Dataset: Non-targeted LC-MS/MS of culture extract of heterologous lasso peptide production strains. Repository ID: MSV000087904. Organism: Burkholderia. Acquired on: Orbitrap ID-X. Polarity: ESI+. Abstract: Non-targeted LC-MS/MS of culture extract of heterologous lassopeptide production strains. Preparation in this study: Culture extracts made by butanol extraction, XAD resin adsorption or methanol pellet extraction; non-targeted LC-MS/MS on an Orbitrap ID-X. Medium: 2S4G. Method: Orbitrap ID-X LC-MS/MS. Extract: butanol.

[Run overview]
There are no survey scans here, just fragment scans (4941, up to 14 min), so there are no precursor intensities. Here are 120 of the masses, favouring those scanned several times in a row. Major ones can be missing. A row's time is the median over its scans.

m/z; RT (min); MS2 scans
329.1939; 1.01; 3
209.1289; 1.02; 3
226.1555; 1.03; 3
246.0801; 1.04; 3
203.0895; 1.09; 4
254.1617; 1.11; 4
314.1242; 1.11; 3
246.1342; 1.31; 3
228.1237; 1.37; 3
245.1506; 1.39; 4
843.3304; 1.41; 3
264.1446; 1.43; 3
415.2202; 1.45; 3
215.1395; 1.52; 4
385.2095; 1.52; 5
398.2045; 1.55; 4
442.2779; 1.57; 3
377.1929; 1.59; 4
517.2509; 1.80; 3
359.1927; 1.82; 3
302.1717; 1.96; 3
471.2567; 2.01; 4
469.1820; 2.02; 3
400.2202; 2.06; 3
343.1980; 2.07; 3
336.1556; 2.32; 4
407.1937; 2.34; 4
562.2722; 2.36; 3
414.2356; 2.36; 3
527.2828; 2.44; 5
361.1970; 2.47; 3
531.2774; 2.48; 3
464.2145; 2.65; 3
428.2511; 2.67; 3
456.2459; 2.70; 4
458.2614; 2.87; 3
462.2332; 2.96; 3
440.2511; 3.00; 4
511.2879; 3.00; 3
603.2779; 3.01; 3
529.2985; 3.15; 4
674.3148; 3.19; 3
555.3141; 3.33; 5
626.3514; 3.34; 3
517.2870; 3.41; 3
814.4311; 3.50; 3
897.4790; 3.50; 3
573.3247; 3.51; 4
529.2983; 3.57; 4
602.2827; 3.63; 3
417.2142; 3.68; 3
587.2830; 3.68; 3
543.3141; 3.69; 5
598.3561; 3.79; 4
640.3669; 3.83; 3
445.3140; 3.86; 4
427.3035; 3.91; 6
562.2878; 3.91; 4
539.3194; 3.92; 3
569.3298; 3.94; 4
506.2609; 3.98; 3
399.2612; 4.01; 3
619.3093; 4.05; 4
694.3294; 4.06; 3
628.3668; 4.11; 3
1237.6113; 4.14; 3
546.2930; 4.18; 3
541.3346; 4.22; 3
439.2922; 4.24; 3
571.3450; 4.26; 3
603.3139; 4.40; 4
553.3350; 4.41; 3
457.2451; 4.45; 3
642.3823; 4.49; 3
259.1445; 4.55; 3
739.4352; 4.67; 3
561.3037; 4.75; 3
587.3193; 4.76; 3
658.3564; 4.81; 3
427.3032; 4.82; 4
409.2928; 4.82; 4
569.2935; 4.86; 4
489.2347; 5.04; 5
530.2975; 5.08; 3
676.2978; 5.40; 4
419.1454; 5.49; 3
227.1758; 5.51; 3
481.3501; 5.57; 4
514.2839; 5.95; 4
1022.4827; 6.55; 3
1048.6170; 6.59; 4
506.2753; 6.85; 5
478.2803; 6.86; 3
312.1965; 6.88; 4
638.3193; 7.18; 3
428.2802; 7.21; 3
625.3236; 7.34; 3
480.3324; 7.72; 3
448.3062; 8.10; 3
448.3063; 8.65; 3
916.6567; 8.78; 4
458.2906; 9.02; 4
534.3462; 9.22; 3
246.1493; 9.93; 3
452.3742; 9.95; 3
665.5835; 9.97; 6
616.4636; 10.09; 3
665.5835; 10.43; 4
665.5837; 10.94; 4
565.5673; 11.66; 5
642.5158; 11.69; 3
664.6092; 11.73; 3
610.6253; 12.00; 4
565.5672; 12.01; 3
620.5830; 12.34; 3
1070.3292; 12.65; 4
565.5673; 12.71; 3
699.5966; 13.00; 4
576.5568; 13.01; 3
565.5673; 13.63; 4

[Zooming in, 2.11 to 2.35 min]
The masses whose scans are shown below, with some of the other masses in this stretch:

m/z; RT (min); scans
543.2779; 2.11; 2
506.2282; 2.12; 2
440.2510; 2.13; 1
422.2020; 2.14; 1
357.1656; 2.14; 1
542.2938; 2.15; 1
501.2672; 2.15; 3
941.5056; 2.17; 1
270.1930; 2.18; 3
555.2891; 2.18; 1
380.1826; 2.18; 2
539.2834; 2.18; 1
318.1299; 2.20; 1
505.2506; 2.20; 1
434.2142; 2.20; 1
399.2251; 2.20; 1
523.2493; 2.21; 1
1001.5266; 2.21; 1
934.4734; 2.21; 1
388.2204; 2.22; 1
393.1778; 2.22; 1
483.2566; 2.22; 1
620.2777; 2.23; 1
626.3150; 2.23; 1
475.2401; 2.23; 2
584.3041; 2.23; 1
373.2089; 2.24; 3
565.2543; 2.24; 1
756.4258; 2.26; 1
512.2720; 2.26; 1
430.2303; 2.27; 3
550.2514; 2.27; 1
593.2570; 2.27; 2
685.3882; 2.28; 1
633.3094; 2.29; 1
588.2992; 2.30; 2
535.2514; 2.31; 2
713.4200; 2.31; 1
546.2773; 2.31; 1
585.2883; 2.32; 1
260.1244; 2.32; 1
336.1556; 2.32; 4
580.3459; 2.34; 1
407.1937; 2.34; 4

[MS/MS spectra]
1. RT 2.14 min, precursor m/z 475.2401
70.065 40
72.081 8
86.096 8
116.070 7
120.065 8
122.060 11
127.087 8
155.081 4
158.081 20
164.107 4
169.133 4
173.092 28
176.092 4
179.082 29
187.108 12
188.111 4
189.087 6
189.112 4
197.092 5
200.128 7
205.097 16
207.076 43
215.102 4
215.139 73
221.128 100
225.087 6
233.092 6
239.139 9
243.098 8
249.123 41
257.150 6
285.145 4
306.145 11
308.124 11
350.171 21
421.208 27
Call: Precursor loses 3 H2O to 421.208. Low-mass fragments fit 173.092 C7H13N2O3+, 158.081 C7H12NO3+, 122.060 C7H8NO+, 86.096 C5H12N+, 70.065 C4H8N+. Often a marker: 70.065 (proline immonium); isomers are possible.

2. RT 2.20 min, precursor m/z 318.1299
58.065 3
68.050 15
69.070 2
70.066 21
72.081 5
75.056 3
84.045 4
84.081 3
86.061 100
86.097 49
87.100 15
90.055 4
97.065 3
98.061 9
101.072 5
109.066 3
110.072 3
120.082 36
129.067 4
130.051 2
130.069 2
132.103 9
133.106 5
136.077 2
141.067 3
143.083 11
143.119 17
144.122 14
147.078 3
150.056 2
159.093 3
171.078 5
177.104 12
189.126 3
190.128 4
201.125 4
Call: Assigned ions: 143.119 C7H15N2O+, 120.082 C8H10N+, 86.097 C5H12N+, 86.061 C4H8NO+, 70.066 C4H8N+, 68.050 C4H6N+. Tentative composition C12H20N3O7+.
Chance of each structure for C12H19N3O7 [M+H]+:
NCC(=O)N1CC(O)CC1C(=O)NC(CCC(=O)O)C(=O)O (21%)
O=C(O)CCC(NC(=O)CNC(=O)C1CC(O)CN1)C(=O)O (in silico) (4%)
none of these (75%)

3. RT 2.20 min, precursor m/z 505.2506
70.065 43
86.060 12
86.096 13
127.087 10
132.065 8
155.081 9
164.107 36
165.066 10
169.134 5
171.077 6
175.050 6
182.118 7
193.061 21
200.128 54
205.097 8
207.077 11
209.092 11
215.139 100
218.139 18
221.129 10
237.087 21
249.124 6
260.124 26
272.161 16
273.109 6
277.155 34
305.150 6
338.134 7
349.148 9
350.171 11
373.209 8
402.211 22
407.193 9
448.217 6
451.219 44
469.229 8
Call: Precursor loses 3 H2O to 451.219. Low-mass fragments fit 164.107 C10H14NO+, 127.087 C6H11N2O+, 86.096 C5H12N+, 86.060 C4H8NO+, 70.065 C4H8N+. Often a marker: 70.065 (proline immonium); isomers are possible. Tentative formulas, best first: C21H37N4O10+, score 0.37.

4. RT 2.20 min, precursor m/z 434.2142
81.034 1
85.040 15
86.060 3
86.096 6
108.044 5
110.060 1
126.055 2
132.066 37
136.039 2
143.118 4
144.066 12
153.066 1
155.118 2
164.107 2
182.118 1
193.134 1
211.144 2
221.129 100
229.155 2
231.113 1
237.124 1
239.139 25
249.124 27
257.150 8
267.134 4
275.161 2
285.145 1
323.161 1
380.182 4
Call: Tentative formulas, best first: C18H32N3O9+, score 0.53. The first would be C18H31N3O9 as [M+H]+. If C18H32N3O9+: assigned product ions: 239.139 C12H19N2O3+, 221.129 C12H17N2O2+, 132.066 C5H10NO3+, 85.040 C3H5N2O+.

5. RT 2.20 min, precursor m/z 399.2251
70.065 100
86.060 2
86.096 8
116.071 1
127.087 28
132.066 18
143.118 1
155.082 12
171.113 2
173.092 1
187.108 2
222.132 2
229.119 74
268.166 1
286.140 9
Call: Peaks explained: 229.119 C10H17N2O4+, 132.066 C5H10NO3+, 127.087 C6H11N2O+, 70.065 C4H8N+. Tentative composition C18H31N4O6+.

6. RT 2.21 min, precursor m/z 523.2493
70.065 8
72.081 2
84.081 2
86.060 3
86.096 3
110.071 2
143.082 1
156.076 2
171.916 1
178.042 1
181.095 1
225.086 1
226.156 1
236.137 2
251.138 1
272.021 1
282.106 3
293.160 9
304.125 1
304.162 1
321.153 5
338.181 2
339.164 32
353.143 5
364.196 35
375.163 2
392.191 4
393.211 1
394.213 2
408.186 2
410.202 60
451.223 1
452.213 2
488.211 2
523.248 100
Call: Ion C21H36N6NaO8+, likely [M+Na]+ of C21H36N6O8; structure open. This ion alone may not settle the call.

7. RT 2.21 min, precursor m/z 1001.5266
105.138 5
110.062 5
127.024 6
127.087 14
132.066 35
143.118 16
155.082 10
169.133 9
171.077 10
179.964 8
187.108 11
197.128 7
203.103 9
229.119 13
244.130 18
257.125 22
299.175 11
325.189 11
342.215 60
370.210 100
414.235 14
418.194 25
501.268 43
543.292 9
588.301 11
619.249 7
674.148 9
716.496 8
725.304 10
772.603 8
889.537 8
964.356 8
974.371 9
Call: Elutes with scan 6, and the two masses fit one molecule, C21H36N6O8, as [M+Na]+ there and [2M+H]+ here. The ion is then C42H73N12O16+.

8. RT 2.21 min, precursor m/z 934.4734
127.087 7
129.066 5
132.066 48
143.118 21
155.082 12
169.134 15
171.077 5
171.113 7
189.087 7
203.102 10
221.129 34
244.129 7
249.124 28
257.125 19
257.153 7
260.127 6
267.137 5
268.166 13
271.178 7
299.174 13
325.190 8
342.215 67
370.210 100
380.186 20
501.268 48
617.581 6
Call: Low-mass fragments fit 171.113 C8H15N2O2+, 169.134 C9H17N2O+, 155.082 C7H11N2O2+, 143.118 C7H15N2O+, 132.066 C5H10NO3+.

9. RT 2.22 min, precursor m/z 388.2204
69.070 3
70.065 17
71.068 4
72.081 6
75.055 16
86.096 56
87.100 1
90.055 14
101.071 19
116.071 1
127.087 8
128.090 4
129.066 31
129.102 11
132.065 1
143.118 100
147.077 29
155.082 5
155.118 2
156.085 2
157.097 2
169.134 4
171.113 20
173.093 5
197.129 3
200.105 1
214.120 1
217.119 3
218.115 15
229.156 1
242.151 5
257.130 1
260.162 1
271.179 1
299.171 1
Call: Tentative composition C16H30N5O6+. A better scan would help confirm this.

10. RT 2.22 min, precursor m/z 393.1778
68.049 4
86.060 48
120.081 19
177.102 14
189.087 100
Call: Fragment formulas: 189.087 C7H13N2O4+, 177.102 C10H13N2O+, 120.081 C8H10N+, 86.060 C4H8NO+. Ion C18H25N4O6+, likely [M+H]+ of C18H24N4O6; structure open. Likely class: Carboxylic acids and derivatives.
Chance of each structure for C18H24N4O6 [M+H]+:
NC(Cc1ccccc1)C(=O)NCC(=O)N1CC(O)CC1C(=O)NCC(=O)O (in silico) (19%)
NCC(=O)NC(Cc1ccccc1)C(=O)N1CC(O)CC1C(=O)NCC(=O)O (in silico) (3%)
none of these (78%)

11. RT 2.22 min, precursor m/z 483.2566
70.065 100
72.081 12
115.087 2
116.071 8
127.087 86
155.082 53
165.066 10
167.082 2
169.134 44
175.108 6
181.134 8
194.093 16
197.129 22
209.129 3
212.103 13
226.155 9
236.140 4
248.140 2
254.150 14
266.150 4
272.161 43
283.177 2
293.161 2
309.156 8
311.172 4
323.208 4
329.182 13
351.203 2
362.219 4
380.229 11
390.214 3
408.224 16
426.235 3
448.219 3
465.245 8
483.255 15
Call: Peaks explained: 169.134 C9H17N2O+, 155.082 C7H11N2O2+, 127.087 C6H11N2O+, 70.065 C4H8N+. Ion C21H35N6O7+, likely [M+H]+ of C21H34N6O7; structure open.
Chance of each structure for C21H34N6O7 [M+H]+:
CC(C)C(NC(=O)C1CCCN1C(=O)CNC(=O)C1CCCN1C(=O)CN)C(=O)NCC(=O)O (in silico) (18%)
none of these (82%)

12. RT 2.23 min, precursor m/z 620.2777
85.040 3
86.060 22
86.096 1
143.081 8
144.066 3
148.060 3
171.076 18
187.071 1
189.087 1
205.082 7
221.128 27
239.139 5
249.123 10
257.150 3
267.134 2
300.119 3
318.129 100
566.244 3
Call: Low-mass fragments fit 171.076 C7H11N2O3+, 143.081 C6H11N2O2+, 86.060 C4H8NO+. Tentative formulas, best first: C25H42N5O13+, score 0.14.

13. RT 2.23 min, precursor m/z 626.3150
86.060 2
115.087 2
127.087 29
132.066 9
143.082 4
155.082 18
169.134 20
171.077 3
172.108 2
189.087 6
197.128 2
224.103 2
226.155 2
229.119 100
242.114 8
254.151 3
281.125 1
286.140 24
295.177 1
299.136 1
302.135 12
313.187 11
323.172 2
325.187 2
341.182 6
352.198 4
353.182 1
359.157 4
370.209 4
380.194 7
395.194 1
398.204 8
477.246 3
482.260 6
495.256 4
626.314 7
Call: Tentative composition C27H44N7O10+. This ion alone may not settle the call.

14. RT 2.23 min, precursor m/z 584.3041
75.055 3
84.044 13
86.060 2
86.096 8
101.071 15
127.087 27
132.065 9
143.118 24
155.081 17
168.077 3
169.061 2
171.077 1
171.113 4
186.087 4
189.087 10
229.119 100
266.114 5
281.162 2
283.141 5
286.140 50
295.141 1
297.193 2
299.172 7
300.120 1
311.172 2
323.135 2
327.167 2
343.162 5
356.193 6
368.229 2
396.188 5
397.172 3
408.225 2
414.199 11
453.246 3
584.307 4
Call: Fragment formulas: 229.119 C10H17N2O4+, 155.081 C7H11N2O2+, 143.118 C7H15N2O+, 127.087 C6H11N2O+. Ion C25H42N7O9+, likely [M+H]+ of C25H41N7O9; structure open.

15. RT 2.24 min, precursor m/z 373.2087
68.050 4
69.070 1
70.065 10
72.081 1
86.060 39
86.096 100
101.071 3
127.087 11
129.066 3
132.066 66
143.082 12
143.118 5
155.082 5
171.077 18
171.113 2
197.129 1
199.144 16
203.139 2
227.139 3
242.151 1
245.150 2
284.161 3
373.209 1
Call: Fragment formulas: 132.066 C5H10NO3+, 86.096 C5H12N+. Ion C16H29N4O6+, likely [M+H]+ of C16H28N4O6; structure open.
Chance of each structure for C16H28N4O6 [M+H]+:
CC(C)CC(NC(=O)CNC(=O)C(C)N)C(=O)N1CC(O)CC1C(=O)O (in silico) (18%)
none of these (82%)

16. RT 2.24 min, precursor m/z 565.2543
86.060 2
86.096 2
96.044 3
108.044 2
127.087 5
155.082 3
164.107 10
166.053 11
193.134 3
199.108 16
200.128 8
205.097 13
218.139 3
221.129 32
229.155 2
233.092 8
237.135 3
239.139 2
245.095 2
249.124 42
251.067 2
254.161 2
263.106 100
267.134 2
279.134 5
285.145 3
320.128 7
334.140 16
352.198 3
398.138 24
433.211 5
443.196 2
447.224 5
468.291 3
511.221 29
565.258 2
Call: Precursor loses 3 H2O to 511.221. Low-mass fragments fit 164.107 C10H14NO+.

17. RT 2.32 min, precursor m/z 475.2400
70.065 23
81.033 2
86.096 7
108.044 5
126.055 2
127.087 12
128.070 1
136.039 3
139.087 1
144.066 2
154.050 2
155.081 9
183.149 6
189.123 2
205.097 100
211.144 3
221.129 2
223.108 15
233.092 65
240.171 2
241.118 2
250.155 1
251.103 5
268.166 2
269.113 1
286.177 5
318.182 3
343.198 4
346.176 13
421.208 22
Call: Precursor loses 3 H2O to 421.208. Low-mass fragments fit 155.081 C7H11N2O2+, 127.087 C6H11N2O+, 108.044 C6H6NO+, 86.096 C5H12N+, 70.065 C4H8N+. Often a marker: 70.065 (proline immonium); isomers are possible.

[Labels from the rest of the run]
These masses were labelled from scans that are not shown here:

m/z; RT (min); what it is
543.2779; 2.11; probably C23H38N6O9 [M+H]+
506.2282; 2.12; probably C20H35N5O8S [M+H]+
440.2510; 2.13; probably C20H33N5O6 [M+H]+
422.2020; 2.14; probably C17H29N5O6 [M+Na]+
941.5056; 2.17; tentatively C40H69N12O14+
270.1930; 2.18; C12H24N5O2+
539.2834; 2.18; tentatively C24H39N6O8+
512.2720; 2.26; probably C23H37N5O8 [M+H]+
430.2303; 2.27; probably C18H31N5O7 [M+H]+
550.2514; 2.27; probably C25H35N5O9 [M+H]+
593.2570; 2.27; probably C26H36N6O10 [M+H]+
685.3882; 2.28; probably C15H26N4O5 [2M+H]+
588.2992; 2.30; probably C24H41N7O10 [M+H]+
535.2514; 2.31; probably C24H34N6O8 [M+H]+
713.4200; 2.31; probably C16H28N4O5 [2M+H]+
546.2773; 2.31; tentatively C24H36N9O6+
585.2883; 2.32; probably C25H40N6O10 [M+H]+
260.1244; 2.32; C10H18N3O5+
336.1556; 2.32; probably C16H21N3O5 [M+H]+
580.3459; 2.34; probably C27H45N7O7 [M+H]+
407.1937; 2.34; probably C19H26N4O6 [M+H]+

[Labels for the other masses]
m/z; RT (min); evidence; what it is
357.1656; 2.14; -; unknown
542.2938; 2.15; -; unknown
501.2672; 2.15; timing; probably [M+H]+ of the molecule that gives 523.2493 (C21H36N6O8)
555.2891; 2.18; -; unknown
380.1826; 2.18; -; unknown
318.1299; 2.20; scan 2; tentatively C12H20N3O7+
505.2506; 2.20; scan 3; unknown
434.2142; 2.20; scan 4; unknown
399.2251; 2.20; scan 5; tentatively C18H31N4O6+
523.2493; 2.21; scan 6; probably C21H36N6O8 [M+Na]+
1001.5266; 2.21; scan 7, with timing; probably [2M+H]+ of the molecule that gives 523.2493 (C21H36N6O8)
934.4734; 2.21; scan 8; unknown
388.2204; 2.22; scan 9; tentatively C16H30N5O6+
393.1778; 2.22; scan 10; probably C18H24N4O6 [M+H]+
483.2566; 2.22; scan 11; probably C21H34N6O7 [M+H]+
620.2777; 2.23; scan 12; unknown
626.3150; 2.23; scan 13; tentatively C27H44N7O10+
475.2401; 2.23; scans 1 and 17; unknown
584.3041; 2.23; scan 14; probably C25H41N7O9 [M+H]+
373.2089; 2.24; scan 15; probably C16H28N4O6 [M+H]+
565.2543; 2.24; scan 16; unknown
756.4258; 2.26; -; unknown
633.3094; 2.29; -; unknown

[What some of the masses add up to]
- At 2.21 min, 3 masses probably come from one molecule, C21H36N6O8: 523.2493 [M+Na]+, 501.2672 [M+H]+ and 1001.5266 [2M+H]+.